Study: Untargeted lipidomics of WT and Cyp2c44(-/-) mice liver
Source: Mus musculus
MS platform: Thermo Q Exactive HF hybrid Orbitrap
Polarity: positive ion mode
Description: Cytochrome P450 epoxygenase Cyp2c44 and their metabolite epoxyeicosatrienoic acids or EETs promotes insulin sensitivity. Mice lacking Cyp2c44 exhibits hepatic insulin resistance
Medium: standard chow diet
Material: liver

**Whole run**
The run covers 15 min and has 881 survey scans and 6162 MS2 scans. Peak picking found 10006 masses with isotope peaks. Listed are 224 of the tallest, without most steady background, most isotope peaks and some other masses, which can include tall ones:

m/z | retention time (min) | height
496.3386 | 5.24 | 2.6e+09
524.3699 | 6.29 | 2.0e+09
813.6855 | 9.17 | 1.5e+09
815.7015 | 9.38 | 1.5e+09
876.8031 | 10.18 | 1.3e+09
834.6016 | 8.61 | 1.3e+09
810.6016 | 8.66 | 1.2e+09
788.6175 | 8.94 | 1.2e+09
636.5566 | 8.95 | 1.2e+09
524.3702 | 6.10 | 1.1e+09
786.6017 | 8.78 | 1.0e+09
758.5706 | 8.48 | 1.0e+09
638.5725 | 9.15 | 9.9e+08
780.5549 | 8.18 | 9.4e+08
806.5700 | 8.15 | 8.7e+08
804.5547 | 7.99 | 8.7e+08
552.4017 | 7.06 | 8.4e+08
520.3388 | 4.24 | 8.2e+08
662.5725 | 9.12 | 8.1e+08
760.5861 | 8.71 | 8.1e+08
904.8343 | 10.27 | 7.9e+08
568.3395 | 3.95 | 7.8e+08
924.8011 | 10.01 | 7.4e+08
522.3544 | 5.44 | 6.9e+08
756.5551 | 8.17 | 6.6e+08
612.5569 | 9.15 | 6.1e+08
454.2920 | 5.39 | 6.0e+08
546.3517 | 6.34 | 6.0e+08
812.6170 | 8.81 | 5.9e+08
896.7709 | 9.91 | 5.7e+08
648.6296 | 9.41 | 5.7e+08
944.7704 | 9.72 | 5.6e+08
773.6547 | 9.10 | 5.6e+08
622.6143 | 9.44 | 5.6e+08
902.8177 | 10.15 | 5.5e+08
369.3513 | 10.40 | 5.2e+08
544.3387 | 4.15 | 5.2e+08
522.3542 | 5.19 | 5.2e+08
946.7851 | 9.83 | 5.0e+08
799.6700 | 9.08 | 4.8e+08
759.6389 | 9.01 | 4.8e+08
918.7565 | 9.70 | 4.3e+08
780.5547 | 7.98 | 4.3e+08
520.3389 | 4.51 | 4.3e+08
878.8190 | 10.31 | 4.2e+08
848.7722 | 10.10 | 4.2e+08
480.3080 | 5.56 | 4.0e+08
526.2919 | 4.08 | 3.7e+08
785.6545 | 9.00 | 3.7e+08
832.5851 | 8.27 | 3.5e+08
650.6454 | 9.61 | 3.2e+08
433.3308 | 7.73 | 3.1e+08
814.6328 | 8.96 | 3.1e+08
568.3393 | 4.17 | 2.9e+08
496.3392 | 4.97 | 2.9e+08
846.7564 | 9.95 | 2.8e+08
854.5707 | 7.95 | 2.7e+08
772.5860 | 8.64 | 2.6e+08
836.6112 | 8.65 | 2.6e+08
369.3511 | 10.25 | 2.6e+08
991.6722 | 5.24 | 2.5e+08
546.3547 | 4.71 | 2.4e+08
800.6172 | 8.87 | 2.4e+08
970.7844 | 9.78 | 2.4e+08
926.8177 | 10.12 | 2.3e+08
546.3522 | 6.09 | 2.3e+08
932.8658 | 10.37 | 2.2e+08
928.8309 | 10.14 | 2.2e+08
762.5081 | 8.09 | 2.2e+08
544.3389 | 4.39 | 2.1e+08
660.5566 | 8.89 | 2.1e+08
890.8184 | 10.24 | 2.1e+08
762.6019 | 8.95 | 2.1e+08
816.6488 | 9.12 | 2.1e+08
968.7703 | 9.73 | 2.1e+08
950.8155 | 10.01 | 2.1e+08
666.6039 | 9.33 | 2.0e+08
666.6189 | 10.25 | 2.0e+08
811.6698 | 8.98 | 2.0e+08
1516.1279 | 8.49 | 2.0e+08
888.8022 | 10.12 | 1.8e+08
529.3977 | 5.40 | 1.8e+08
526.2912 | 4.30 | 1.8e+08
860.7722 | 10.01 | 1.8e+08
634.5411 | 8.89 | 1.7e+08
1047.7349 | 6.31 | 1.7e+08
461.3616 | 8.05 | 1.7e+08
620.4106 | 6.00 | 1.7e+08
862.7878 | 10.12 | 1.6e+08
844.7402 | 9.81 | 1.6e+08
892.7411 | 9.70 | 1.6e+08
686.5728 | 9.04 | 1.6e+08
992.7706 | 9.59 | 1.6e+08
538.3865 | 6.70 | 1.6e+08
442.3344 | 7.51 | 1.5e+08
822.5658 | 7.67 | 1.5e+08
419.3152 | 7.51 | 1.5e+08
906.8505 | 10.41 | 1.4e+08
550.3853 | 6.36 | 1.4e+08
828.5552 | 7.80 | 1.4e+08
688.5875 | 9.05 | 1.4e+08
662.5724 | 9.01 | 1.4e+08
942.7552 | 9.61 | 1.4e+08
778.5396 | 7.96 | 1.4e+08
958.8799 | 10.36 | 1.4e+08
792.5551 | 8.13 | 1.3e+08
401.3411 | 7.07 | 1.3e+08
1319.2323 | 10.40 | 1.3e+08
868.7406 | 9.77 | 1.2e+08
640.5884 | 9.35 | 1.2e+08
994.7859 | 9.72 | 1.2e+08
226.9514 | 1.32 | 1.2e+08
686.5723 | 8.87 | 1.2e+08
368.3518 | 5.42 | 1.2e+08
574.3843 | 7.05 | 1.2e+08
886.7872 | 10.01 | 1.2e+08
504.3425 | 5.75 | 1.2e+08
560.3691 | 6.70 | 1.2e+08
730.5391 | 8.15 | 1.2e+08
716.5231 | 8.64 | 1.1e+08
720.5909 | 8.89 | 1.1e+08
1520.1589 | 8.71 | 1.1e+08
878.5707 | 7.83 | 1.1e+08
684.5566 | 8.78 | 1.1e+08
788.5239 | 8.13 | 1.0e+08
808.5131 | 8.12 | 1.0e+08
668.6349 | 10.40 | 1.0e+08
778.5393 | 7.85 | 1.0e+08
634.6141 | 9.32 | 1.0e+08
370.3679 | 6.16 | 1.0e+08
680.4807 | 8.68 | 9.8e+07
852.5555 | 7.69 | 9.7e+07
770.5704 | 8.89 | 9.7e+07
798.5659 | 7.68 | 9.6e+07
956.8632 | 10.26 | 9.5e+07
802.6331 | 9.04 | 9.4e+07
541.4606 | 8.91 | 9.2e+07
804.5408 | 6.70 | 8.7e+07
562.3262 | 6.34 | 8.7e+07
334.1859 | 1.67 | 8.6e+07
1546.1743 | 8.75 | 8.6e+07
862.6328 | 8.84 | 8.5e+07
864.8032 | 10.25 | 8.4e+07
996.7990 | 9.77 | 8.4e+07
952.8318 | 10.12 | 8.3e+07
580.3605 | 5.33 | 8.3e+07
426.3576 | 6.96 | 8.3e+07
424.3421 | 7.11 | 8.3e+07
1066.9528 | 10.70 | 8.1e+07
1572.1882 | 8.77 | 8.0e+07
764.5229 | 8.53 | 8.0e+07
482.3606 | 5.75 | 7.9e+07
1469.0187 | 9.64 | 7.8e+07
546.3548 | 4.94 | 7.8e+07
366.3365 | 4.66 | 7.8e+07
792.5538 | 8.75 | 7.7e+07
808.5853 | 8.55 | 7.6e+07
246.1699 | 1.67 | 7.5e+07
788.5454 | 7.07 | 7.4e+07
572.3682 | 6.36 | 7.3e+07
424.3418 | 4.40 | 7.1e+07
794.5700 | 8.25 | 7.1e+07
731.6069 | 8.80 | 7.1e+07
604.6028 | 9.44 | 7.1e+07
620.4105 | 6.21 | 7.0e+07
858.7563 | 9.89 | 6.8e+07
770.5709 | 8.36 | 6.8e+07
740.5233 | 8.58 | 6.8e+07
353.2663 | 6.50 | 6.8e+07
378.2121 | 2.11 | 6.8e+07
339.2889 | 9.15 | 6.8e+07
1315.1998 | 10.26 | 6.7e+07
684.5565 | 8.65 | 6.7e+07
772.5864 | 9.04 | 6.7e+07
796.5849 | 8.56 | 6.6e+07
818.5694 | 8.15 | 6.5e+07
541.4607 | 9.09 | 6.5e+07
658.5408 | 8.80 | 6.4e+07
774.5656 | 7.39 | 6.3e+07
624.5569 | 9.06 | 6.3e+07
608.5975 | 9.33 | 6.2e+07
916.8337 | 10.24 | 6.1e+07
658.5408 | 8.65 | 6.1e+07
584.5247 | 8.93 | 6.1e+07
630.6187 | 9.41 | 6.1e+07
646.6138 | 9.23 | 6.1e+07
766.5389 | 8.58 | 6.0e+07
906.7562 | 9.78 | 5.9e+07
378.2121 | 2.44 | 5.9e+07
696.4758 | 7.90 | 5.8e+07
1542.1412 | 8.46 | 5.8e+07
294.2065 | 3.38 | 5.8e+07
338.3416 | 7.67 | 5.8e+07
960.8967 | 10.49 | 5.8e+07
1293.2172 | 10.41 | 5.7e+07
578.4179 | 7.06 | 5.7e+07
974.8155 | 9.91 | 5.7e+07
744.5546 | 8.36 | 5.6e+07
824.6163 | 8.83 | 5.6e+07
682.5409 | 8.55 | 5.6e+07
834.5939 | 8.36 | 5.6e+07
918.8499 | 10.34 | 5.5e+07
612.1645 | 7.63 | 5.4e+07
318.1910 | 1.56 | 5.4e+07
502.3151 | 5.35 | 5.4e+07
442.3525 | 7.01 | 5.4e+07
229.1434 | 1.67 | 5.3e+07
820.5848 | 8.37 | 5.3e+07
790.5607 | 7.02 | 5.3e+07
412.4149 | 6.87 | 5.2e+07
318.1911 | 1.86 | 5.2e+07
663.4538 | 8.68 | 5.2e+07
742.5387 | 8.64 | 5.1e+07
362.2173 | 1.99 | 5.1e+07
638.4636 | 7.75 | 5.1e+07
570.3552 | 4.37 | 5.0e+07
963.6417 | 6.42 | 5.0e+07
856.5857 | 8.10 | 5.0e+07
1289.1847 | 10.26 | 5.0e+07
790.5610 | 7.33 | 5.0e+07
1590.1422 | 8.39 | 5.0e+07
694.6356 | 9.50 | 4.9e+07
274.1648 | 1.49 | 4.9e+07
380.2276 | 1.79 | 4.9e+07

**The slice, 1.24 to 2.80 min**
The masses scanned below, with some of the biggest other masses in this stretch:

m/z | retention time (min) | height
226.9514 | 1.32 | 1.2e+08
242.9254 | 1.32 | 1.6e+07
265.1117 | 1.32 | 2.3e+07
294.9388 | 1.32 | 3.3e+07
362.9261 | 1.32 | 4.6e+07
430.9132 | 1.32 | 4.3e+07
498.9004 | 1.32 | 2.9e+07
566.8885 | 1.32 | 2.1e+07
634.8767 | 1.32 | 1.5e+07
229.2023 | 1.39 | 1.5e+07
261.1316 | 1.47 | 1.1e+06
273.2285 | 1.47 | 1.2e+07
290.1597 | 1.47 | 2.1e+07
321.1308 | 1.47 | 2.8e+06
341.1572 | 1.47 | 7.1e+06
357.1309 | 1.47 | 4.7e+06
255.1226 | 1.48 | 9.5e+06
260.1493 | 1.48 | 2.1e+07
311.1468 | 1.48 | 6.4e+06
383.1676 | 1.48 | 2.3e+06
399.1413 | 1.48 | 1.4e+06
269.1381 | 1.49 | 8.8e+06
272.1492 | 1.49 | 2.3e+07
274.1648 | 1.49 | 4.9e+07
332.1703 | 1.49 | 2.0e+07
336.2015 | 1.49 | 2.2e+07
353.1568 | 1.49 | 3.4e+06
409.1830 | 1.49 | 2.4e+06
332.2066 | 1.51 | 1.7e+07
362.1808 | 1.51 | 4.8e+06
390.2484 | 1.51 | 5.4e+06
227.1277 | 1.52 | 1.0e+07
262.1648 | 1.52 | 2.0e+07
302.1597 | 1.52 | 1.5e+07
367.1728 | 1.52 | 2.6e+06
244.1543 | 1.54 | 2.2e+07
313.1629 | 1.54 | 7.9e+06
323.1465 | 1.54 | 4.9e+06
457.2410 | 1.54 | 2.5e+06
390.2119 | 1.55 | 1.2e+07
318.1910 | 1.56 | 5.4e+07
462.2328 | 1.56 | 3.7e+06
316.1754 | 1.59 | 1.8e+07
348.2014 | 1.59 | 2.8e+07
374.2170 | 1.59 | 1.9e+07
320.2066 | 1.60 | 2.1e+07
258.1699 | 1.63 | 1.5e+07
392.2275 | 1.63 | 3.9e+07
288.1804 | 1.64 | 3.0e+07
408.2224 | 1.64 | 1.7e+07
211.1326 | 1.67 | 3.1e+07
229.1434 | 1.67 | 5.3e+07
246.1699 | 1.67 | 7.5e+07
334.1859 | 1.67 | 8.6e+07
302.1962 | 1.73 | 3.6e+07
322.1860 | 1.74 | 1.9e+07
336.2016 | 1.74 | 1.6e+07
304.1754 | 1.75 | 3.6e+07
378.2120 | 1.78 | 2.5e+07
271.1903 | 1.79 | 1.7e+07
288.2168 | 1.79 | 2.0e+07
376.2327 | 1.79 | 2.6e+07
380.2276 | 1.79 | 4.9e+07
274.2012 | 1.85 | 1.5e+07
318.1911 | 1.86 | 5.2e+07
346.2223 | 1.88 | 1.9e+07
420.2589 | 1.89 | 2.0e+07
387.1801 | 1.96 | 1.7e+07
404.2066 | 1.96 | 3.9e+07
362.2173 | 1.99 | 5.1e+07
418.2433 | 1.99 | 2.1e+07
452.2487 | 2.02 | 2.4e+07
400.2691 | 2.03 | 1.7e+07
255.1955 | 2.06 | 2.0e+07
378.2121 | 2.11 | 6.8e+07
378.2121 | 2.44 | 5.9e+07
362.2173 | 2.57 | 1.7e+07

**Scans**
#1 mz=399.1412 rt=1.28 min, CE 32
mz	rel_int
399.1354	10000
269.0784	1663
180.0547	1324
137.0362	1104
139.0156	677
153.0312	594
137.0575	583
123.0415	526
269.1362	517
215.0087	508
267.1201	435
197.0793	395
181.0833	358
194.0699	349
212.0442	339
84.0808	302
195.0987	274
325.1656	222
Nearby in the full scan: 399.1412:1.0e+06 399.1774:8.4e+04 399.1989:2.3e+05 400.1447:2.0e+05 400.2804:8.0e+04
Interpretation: Fragments with one fitting formula: 84.0808 C5H10N+. Often a marker: 84.0808 (lysine or pipecolate immonium); isomers are possible.

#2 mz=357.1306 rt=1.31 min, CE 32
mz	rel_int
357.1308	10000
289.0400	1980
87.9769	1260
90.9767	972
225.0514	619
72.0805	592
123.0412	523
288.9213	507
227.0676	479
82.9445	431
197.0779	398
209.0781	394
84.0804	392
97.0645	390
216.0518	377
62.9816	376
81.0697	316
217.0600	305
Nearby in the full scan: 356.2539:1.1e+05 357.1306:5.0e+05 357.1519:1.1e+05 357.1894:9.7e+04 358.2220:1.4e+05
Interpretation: Fragments with one fitting formula: 84.0804 C5H10N+, 81.0697 C6H9+, 72.0805 C4H10N+. Often a marker: 84.0804 (lysine or pipecolate immonium); isomers are possible.

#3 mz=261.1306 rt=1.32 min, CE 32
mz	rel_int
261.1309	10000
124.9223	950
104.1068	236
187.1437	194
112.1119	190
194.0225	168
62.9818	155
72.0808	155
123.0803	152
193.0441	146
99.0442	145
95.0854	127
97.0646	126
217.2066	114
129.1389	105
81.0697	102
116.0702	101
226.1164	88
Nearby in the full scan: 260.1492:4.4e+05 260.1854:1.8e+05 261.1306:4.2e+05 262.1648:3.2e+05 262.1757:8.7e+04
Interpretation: Tentative composition C10H22NaO6+. Another ion of the same compound would help confirm this.

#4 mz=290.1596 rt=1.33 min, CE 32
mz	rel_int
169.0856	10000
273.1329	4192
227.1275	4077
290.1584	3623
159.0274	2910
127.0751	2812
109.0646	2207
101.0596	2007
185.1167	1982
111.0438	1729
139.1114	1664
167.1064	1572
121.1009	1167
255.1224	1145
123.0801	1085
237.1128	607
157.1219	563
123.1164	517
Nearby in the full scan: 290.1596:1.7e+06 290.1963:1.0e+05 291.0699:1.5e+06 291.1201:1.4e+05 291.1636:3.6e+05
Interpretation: Likely formula C13H20O6 ([M+NH4]+, ion C13H24NO6+).
Peaks:
290.1584 precursor
273.1329 C13H21O6+
255.1224 C13H19O5+
237.1128 C13H17O4+
227.1275 C12H19O4+
185.1167 C10H17O3+
169.0856 C9H13O3+
167.1064 C10H15O2+
157.1219 C9H17O2+
139.1114 C9H15O+
127.0751 C7H11O2+
111.0438 C6H7O2+
109.0646 C7H9O+
101.0596 C5H9O2+

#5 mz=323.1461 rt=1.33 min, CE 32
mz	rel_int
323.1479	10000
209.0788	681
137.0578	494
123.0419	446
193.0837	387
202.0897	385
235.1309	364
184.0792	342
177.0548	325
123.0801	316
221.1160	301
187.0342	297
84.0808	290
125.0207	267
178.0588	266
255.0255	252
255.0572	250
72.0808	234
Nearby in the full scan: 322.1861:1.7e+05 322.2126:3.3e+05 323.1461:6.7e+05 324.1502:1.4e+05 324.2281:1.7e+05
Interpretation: Fragments with one fitting formula: 84.0808 C5H10N+, 72.0808 C4H10N+. Often a marker: 84.0808 (lysine or pipecolate immonium); isomers are possible.

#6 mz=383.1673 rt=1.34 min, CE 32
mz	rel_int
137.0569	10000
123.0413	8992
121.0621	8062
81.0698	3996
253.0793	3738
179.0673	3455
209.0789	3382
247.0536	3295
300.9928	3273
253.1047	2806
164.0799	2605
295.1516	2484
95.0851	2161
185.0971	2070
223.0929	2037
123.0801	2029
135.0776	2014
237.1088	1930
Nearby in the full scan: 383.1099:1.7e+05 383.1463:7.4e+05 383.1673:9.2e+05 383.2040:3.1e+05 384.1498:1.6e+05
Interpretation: Fragments with one fitting formula: 95.0851 C7H11+, 81.0698 C6H9+. The spectrum may be mixed.

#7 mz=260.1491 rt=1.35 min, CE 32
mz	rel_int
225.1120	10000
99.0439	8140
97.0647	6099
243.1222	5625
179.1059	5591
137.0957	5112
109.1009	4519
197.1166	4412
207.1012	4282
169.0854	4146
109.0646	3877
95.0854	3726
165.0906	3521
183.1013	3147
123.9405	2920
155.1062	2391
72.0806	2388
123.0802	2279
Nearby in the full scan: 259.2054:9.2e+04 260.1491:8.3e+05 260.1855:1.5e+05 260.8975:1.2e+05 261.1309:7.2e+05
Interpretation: Ion formula C12H22NO5+; adduct and structure open.
Peaks:
243.1222 C12H19O5+
225.1120 C12H17O4+
207.1012 C12H15O3+
197.1166 C11H17O3+
183.1013 C10H15O3+
179.1059 C11H15O2+
169.0854 C9H13O3+
165.0906 C10H13O2+
155.1062 C9H15O2+
137.0957 C9H13O+
109.1009 C8H13+
109.0646 C7H9O+
99.0439 C5H7O2+
97.0647 C6H9O+
95.0854 C7H11+

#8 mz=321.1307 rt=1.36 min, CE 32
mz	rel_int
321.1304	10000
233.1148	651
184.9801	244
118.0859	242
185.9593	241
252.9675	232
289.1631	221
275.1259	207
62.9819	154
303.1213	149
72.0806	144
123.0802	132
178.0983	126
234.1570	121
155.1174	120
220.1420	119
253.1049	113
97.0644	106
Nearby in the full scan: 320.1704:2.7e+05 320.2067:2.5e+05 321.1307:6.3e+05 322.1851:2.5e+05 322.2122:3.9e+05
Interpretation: Neutral losses: CH2O2 to 275.1259. Fragments with one fitting formula: 118.0859 C5H12NO2+, 72.0806 C4H10N+.

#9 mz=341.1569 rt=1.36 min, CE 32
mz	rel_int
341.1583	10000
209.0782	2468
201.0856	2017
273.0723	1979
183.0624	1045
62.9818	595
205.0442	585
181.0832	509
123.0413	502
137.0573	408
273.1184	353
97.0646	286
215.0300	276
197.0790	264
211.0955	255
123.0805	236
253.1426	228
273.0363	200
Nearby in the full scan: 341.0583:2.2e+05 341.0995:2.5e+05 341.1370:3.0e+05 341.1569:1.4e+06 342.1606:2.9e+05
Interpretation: Tentative composition C15H26NaO7+. This scan alone may not settle the call.

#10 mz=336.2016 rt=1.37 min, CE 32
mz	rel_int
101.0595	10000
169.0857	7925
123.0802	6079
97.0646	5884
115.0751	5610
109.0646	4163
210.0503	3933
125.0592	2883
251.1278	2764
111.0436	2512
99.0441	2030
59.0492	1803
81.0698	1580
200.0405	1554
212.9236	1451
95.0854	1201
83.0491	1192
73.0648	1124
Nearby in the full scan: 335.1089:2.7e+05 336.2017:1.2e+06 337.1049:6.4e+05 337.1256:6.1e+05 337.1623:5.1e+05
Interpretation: Appears at about the same time as scan 9, and together they fit one molecule, C15H26O7, as [M+Na]+ there and [M+NH4]+ here. That would make the ion C15H30NO7+.
Peaks:
251.1278 C14H19O4+
169.0857 C9H13O3+
125.0592 C7H9O2+
115.0751 C6H11O2+
111.0436 C6H7O2+
109.0646 C7H9O+
101.0595 C5H9O2+
99.0441 C5H7O2+
97.0646 C6H9O+
95.0854 C7H11+
83.0491 C5H7O+
81.0698 C6H9+
73.0648 C4H9O+
59.0492 C3H7O+

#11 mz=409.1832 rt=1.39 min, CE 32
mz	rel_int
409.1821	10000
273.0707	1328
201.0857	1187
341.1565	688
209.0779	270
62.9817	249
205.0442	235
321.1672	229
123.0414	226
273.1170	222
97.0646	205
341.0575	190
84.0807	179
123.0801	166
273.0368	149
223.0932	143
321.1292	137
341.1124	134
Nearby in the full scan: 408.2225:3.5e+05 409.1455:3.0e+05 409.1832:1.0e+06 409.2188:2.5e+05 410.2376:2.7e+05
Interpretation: Fragments with one fitting formula: 84.0807 C5H10N+. The spectrum may be mixed.

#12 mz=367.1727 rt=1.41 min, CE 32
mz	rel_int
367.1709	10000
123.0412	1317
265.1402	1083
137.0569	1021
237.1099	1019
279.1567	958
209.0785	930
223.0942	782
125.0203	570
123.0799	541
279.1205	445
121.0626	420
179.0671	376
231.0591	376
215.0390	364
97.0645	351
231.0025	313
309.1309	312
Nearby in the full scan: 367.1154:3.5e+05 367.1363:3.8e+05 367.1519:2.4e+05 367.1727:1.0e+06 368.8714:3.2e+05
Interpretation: No annotation. The spectrum may be mixed.

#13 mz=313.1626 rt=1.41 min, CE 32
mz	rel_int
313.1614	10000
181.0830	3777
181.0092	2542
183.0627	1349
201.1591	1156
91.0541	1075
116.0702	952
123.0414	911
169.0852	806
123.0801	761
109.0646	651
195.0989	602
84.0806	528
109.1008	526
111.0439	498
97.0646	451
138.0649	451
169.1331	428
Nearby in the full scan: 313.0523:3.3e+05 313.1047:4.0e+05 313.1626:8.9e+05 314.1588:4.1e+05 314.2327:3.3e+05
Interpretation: Fragments with one fitting formula: 116.0702 C5H10NO2+, 109.1008 C8H13+, 91.0541 C7H7+, 84.0806 C5H10N+. Often a marker: 91.0541 (benzyl or tropylium); isomers are possible. The spectrum may be mixed.

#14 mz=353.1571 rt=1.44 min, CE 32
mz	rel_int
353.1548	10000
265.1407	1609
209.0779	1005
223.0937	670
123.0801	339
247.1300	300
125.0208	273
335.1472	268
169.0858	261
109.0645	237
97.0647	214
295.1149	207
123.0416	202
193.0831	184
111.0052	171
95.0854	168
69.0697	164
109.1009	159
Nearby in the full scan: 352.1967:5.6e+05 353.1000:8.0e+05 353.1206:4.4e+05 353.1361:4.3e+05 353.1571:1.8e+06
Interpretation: Tentative composition C16H26NaO7+. The spectrum may be mixed.
Peaks:
353.1548 precursor
335.1472 C16H24NaO6+
295.1149 C13H20NaO6+
265.1407 C13H22NaO4+
247.1300 C13H20NaO3+
223.0937 C10H16NaO4+
209.0779 C9H14NaO4+
193.0831 C9H14NaO3+
169.0858 C9H13O3+
125.0208 C4H6NaO3+
123.0416 C5H8NaO2+
111.0052 C3H4NaO3+
109.1009 C8H13+
109.0645 C7H9O+
97.0647 C6H9O+
95.0854 C7H11+
69.0697 C5H9+

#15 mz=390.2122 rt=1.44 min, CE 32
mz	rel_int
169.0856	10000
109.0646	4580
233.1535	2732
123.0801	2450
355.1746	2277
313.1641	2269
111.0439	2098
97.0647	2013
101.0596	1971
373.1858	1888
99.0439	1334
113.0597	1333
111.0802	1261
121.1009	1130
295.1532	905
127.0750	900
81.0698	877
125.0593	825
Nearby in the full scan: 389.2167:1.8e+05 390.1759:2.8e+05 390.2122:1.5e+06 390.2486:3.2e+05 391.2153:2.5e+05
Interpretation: Likely formula C18H28O8 ([M+NH4]+, ion C18H32NO8+).
Peaks:
373.1858 C18H29O8+
355.1746 C18H27O7+
313.1641 C16H25O6+
295.1532 C16H23O5+
233.1535 C15H21O2+
169.0856 C9H13O3+
127.0750 C7H11O2+
125.0593 C7H9O2+
113.0597 C6H9O2+
111.0802 C7H11O+
111.0439 C6H7O2+
109.0646 C7H9O+
101.0596 C5H9O2+
99.0439 C5H7O2+
97.0647 C6H9O+
81.0698 C6H9+

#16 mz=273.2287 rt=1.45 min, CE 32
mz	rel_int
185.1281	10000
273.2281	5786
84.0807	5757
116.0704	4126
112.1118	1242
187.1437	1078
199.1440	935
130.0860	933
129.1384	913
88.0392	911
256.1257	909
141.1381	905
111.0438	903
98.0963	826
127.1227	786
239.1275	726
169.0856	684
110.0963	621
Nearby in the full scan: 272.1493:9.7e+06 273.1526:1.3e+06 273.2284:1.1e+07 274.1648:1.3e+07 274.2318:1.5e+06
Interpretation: Likely formula C13H28N4O2 ([M+H]+, ion C13H29N4O2+).
Peaks:
273.2281 precursor
199.1440 C10H19N2O2+
187.1437 C9H19N2O2+
185.1281 C9H17N2O2+
141.1381 C8H17N2+
130.0860 C6H12NO2+
129.1384 C7H17N2+
127.1227 C7H15N2+
116.0704 C5H10NO2+
112.1118 C7H14N+
111.0438 C6H7O2+
110.0963 C7H12N+
98.0963 C6H12N+
88.0392 C3H6NO2+
84.0807 C5H10N+

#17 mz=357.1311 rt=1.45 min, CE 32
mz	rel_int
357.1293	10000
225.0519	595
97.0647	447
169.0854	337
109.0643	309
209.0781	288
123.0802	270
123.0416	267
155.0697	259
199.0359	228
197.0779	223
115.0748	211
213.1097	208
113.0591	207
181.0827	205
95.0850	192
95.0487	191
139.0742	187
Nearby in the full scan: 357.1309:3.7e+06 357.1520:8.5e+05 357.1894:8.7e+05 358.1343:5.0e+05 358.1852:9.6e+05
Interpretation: Elutes with scan 10, and together they fit one molecule, C15H26O7, as [M+NH4]+ there and [M+K]+ here. So this ion is probably C15H26KO7+.
Peaks:
357.1293 precursor
225.0519 C9H14KO4+
199.0359 C7H12KO4+
169.0854 C9H13O3+
155.0697 C8H11O3+
139.0742 C8H11O2+
115.0748 C6H11O2+
113.0591 C6H9O2+
109.0643 C7H9O+
97.0647 C6H9O+
95.0850 C7H11+
95.0487 C6H7O+

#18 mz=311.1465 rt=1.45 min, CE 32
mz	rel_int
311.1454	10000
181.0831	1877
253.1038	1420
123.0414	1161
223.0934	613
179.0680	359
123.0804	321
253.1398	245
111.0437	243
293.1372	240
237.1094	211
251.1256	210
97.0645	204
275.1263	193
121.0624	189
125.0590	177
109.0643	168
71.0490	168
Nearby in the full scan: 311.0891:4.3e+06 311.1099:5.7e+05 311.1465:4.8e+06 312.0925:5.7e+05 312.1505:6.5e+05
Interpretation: Tentative composition C14H24NaO6+. The spectrum may be mixed.
Peaks:
311.1454 precursor
293.1372 C14H22NaO5+
253.1398 C12H22NaO4+
253.1038 C11H18NaO5+
251.1256 C12H20NaO4+
237.1094 C11H18NaO4+
223.0934 C10H16NaO4+
181.0831 C8H14NaO3+
179.0680 C8H12NaO3+
125.0590 C7H9O2+
123.0414 C5H8NaO2+
121.0624 C6H10NaO+
111.0437 C6H7O2+
109.0643 C7H9O+
97.0645 C6H9O+
71.0490 C4H7O+

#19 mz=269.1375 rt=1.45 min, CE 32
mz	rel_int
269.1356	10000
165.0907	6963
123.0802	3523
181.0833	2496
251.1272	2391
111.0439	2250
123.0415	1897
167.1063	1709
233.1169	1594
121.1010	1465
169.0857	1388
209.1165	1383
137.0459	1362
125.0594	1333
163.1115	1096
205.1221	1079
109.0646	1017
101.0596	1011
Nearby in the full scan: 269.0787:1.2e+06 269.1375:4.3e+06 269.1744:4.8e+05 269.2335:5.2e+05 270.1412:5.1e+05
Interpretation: Neutral losses: H2O to 251.1272, 2 H2O to 233.1169, C2H4O2 to 209.1165, CH2O2 + H2O to 205.1221.

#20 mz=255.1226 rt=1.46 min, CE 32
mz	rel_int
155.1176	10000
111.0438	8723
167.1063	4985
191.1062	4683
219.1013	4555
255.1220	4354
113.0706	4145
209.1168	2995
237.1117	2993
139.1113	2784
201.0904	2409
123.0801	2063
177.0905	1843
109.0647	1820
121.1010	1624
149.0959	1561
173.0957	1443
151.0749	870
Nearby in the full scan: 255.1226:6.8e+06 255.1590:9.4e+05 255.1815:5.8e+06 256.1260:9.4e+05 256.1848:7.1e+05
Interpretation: Elutes with scan 4, and together they fit one molecule, C13H20O6, as [M+NH4]+ there and [M+H-H2O]+ here. That would make the ion C13H19O5+.
Chance of each structure for C13H18O5 [M+H]+:
CC(=O)C(CC(=O)O)C1=C(O)CC(C)(C)CC1=O (0.12)
not listed (0.88)
Peaks:
255.1220 precursor
237.1117 C13H17O4+
219.1013 C13H15O3+
209.1168 C12H17O3+
201.0904 C13H13O2+
191.1062 C12H15O2+
177.0905 C11H13O2+
173.0957 C12H13O+
167.1063 C10H15O2+
151.0749 C9H11O2+
149.0959 C10H13O+
139.1113 C9H15O+
111.0438 C6H7O2+
109.0647 C7H9O+

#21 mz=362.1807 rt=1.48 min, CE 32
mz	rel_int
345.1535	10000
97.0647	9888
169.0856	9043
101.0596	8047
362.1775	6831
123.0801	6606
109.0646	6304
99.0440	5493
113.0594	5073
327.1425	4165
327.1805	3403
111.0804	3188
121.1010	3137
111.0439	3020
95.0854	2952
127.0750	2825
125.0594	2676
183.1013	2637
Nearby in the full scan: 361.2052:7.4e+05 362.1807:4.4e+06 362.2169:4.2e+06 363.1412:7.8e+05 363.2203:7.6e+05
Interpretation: Neutral losses: NH3 to 345.1535, H2O + NH3 to 327.1425. Candidate ion formulas, none certain: C16H28NO8+, score 0.89. The first would be C16H24O8 as [M+NH4]+. Assuming C16H28NO8+: assigned ions: 345.1535 C16H25O8+, 327.1425 C16H23O7+, 183.1013 C10H15O3+, 169.0856 C9H13O3+, 127.0750 C7H11O2+, 125.0594 C7H9O2+, 113.0594 C6H9O2+, 111.0804 C7H11O+, 111.0439 C6H7O2+, 109.0646 C7H9O+, 101.0596 C5H9O2+, 99.0440 C5H7O2+, 97.0647 C6H9O+, 95.0854 C7H11+. The spectrum may be mixed.

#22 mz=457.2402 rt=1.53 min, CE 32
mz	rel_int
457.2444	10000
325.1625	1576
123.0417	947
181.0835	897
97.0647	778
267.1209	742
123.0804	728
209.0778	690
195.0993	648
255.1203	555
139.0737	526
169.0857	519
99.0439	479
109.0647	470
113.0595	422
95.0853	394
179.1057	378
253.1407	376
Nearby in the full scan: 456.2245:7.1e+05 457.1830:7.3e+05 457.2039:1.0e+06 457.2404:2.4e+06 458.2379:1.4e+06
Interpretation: Fragments with one fitting formula: 95.0853 C7H11+. The spectrum may be mixed.

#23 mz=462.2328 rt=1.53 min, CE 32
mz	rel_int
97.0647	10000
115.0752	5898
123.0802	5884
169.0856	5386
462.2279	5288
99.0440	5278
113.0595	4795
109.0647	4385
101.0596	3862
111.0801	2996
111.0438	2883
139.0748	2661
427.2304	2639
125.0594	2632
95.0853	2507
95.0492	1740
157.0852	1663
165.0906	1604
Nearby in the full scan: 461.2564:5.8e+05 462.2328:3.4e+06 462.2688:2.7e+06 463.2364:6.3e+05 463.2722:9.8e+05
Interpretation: Candidate ion formulas, none certain: C21H36NO10+, score 0.59. The first would be C21H32O10 as [M+NH4]+. Assuming C21H36NO10+: peaks explained: 169.0856 C9H13O3+, 165.0906 C10H13O2+, 157.0852 C8H13O3+, 139.0748 C8H11O2+, 125.0594 C7H9O2+, 115.0752 C6H11O2+, 113.0595 C6H9O2+, 111.0801 C7H11O+, 111.0438 C6H7O2+, 109.0647 C7H9O+, 101.0596 C5H9O2+, 99.0440 C5H7O2+, 97.0647 C6H9O+, 95.0853 C7H11+, 95.0492 C6H7O+.

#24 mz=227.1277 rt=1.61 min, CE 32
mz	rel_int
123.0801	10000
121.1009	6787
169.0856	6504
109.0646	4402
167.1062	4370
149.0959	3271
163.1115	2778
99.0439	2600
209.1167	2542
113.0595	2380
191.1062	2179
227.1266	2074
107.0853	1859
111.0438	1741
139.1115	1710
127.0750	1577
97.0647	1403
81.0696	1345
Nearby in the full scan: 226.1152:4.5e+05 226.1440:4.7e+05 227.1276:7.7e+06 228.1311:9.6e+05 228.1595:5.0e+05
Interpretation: This mass peaks at the same time as that of scan 4, which has this ion among its fragments, so it may be a piece formed before the scan. Going by this scan only: Ion formula C12H19O4+; adduct and structure open.
Peaks:
227.1266 precursor
209.1167 C12H17O3+
191.1062 C12H15O2+
169.0856 C9H13O3+
167.1062 C10H15O2+
163.1115 C11H15O+
149.0959 C10H13O+
139.1115 C9H15O+
127.0750 C7H11O2+
113.0595 C6H9O2+
111.0438 C6H7O2+
109.0646 C7H9O+
107.0853 C8H11+
99.0439 C5H7O2+
97.0647 C6H9O+
81.0696 C6H9+

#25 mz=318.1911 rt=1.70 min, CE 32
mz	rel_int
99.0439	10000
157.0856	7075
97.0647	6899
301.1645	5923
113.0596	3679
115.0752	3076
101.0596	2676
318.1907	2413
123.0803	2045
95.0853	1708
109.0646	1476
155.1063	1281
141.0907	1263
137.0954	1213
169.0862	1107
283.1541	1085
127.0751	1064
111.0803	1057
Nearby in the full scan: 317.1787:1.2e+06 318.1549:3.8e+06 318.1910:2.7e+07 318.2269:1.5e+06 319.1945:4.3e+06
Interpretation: Ion formula C15H28NO6+; adduct and structure open.
Peaks:
318.1907 precursor
301.1645 C15H25O6+
283.1541 C15H23O5+
169.0862 C9H13O3+
157.0856 C8H13O3+
155.1063 C9H15O2+
141.0907 C8H13O2+
137.0954 C9H13O+
127.0751 C7H11O2+
115.0752 C6H11O2+
113.0596 C6H9O2+
111.0803 C7H11O+
109.0646 C7H9O+
101.0596 C5H9O2+
99.0439 C5H7O2+
97.0647 C6H9O+
95.0853 C7H11+

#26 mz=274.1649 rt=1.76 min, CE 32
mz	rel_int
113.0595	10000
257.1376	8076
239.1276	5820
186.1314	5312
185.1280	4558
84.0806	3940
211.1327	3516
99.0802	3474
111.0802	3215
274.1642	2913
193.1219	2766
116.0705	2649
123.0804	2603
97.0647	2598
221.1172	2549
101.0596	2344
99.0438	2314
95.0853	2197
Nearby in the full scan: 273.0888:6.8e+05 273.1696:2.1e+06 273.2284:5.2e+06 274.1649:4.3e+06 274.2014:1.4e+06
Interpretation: Ion formula C13H24NO5+; adduct and structure open.
Peaks:
274.1642 precursor
257.1376 C13H21O5+
239.1276 C13H19O4+
221.1172 C13H17O3+
211.1327 C12H19O3+
193.1219 C12H17O2+
113.0595 C6H9O2+
111.0802 C7H11O+
101.0596 C5H9O2+
99.0802 C6H11O+
99.0438 C5H7O2+
97.0647 C6H9O+
95.0853 C7H11+

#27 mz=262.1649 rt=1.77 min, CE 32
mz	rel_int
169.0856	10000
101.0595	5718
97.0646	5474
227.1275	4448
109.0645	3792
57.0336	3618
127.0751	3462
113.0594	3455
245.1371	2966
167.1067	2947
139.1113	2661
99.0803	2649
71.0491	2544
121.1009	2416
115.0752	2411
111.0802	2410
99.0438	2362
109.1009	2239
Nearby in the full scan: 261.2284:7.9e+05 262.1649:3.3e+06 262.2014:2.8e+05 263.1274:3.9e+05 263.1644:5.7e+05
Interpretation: Ion formula C12H24NO5+; adduct and structure open.
Peaks:
245.1371 C12H21O5+
227.1275 C12H19O4+
169.0856 C9H13O3+
167.1067 C10H15O2+
139.1113 C9H15O+
127.0751 C7H11O2+
115.0752 C6H11O2+
113.0594 C6H9O2+
111.0802 C7H11O+
109.1009 C8H13+
109.0645 C7H9O+
101.0595 C5H9O2+
99.0803 C6H11O+
99.0438 C5H7O2+
97.0646 C6H9O+
71.0491 C4H7O+
57.0336 C3H5O+

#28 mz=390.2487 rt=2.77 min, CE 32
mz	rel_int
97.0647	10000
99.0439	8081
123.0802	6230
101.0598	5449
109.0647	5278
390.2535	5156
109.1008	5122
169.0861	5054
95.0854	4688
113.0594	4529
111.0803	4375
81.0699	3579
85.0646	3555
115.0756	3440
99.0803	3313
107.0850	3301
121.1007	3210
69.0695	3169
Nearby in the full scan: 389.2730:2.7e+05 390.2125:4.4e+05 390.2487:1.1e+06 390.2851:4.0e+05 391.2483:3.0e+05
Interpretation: Candidate ion formulas, none certain: C19H36NO7+, score 0.80. Assuming C19H36NO7+: assigned product ions: 169.0861 C9H13O3+, 115.0756 C6H11O2+, 113.0594 C6H9O2+, 111.0803 C7H11O+, 109.1008 C8H13+, 109.0647 C7H9O+, 107.0850 C8H11+, 101.0598 C5H9O2+, 99.0803 C6H11O+, 99.0439 C5H7O2+, 97.0647 C6H9O+, 95.0854 C7H11+, 85.0646 C5H9O+, 81.0699 C6H9+, 69.0695 C5H9+.

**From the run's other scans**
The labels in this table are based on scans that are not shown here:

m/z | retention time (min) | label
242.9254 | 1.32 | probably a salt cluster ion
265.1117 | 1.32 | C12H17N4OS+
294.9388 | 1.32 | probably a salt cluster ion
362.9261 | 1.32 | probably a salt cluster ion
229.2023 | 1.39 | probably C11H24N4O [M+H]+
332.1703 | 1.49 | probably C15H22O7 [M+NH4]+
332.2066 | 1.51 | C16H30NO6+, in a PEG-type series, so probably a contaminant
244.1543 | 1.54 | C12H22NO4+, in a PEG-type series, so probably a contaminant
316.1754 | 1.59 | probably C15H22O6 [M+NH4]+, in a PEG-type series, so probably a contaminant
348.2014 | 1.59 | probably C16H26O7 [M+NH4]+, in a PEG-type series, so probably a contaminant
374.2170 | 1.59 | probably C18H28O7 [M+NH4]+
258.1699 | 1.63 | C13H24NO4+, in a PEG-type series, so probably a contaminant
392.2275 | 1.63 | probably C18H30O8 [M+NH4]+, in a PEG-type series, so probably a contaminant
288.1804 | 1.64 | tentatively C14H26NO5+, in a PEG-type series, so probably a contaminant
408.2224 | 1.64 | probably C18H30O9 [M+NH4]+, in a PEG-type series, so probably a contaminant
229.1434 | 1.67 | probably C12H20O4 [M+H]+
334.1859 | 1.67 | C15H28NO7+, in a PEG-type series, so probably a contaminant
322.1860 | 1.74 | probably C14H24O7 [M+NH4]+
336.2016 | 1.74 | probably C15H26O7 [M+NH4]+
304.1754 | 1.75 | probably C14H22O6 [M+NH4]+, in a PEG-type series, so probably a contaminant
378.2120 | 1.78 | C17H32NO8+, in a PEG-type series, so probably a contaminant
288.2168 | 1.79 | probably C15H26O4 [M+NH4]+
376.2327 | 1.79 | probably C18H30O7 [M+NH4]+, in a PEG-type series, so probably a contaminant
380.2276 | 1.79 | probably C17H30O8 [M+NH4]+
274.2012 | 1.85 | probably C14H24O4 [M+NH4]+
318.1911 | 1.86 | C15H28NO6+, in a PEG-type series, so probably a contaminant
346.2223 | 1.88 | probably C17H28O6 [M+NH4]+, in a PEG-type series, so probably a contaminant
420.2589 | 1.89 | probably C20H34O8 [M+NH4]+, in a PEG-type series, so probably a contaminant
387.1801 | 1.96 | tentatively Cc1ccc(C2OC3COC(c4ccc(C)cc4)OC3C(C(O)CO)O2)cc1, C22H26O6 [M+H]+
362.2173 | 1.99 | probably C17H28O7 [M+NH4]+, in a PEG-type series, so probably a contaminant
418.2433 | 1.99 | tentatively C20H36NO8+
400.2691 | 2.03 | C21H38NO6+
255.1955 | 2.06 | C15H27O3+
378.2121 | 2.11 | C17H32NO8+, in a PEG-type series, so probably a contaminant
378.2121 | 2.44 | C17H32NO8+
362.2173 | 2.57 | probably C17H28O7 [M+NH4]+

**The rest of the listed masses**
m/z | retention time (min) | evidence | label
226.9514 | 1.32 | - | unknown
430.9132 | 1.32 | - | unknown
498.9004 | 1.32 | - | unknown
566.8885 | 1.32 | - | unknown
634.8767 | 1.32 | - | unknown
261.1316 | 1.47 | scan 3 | tentatively C10H22NaO6+
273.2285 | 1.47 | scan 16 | probably C13H28N4O2 [M+H]+
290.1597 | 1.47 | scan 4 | probably C13H20O6 [M+NH4]+, in a PEG-type series, so probably a contaminant
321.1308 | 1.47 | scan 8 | unknown
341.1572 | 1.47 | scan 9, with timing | probably [M+Na]+ of the molecule that gives 336.2015 (C15H26O7)
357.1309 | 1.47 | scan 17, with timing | probably [M+K]+ of the molecule that gives 336.2015 (C15H26O7)
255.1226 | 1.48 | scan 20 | probably C13H18O5 [M+H]+ (the spectrum may be mixed)
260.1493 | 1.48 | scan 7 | C12H22NO5+, in a PEG-type series, so probably a contaminant
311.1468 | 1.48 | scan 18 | tentatively C14H24NaO6+ (the spectrum may be mixed)
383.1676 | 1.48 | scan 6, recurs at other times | unknown (perhaps background, or a peak's tail)
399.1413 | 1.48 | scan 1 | unknown
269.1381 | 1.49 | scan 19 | unknown
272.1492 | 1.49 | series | likely an ethoxylated polymer, in a series with steps of C2H4O
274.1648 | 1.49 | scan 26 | C13H24NO5+, in a PEG-type series, so probably a contaminant
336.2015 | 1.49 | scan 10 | probably C15H26O7 [M+NH4]+
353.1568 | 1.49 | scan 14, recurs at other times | tentatively C16H26NaO7+ (the spectrum may be mixed) (perhaps background, or a peak's tail)
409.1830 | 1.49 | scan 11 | unknown
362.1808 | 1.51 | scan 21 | unknown
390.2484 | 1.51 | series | likely an ethoxylated polymer, in a series with steps of C2H4O
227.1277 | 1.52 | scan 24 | C12H19O4+
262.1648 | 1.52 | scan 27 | C12H24NO5+
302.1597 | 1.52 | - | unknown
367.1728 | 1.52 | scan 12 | unknown
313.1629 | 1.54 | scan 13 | unknown
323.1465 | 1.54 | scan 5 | unknown
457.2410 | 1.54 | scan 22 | unknown
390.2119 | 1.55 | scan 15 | probably C18H28O8 [M+NH4]+
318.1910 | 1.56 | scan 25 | C15H28NO6+, in a PEG-type series, so probably a contaminant
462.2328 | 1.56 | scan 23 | unknown
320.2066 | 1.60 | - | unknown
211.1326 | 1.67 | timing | probably [M+H-H2O]+ of the molecule that gives 229.1434 (C12H20O4)
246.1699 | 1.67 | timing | probably [M+NH4]+ of the molecule that gives 229.1434 (C12H20O4)
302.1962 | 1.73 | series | likely an ethoxylated polymer, in a series with steps of C2H4O
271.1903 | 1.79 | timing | probably [M+H]+ of the molecule that gives 288.2168 (C15H26O4)
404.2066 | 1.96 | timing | probably [M+NH4]+ of the molecule that gives 387.1801 (C22H26O6)
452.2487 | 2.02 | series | likely an ethoxylated polymer, in a series with steps of C2H4O

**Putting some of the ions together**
- At 1.49 min, 3 masses probably come from one molecule, C15H26O7: 336.2015 [M+NH4]+, 341.1572 [M+Na]+ and 357.1309 [M+K]+.
- At 1.67 min, 3 masses probably come from one molecule, C12H20O4: 229.1434 [M+H]+, 246.1699 [M+NH4]+ and 211.1326 [M+H-H2O]+.
- At 1.79 min, 2 masses probably come from one molecule, C15H26O4: 288.2168 [M+NH4]+ and 271.1903 [M+H]+.
- At 1.96 min, 2 masses probably come from one molecule, tentatively Cc1ccc(C2OC3COC(c4ccc(C)cc4)OC3C(C(O)CO)O2)cc1 (C22H26O6): 387.1801 [M+H]+ and 404.2066 [M+NH4]+.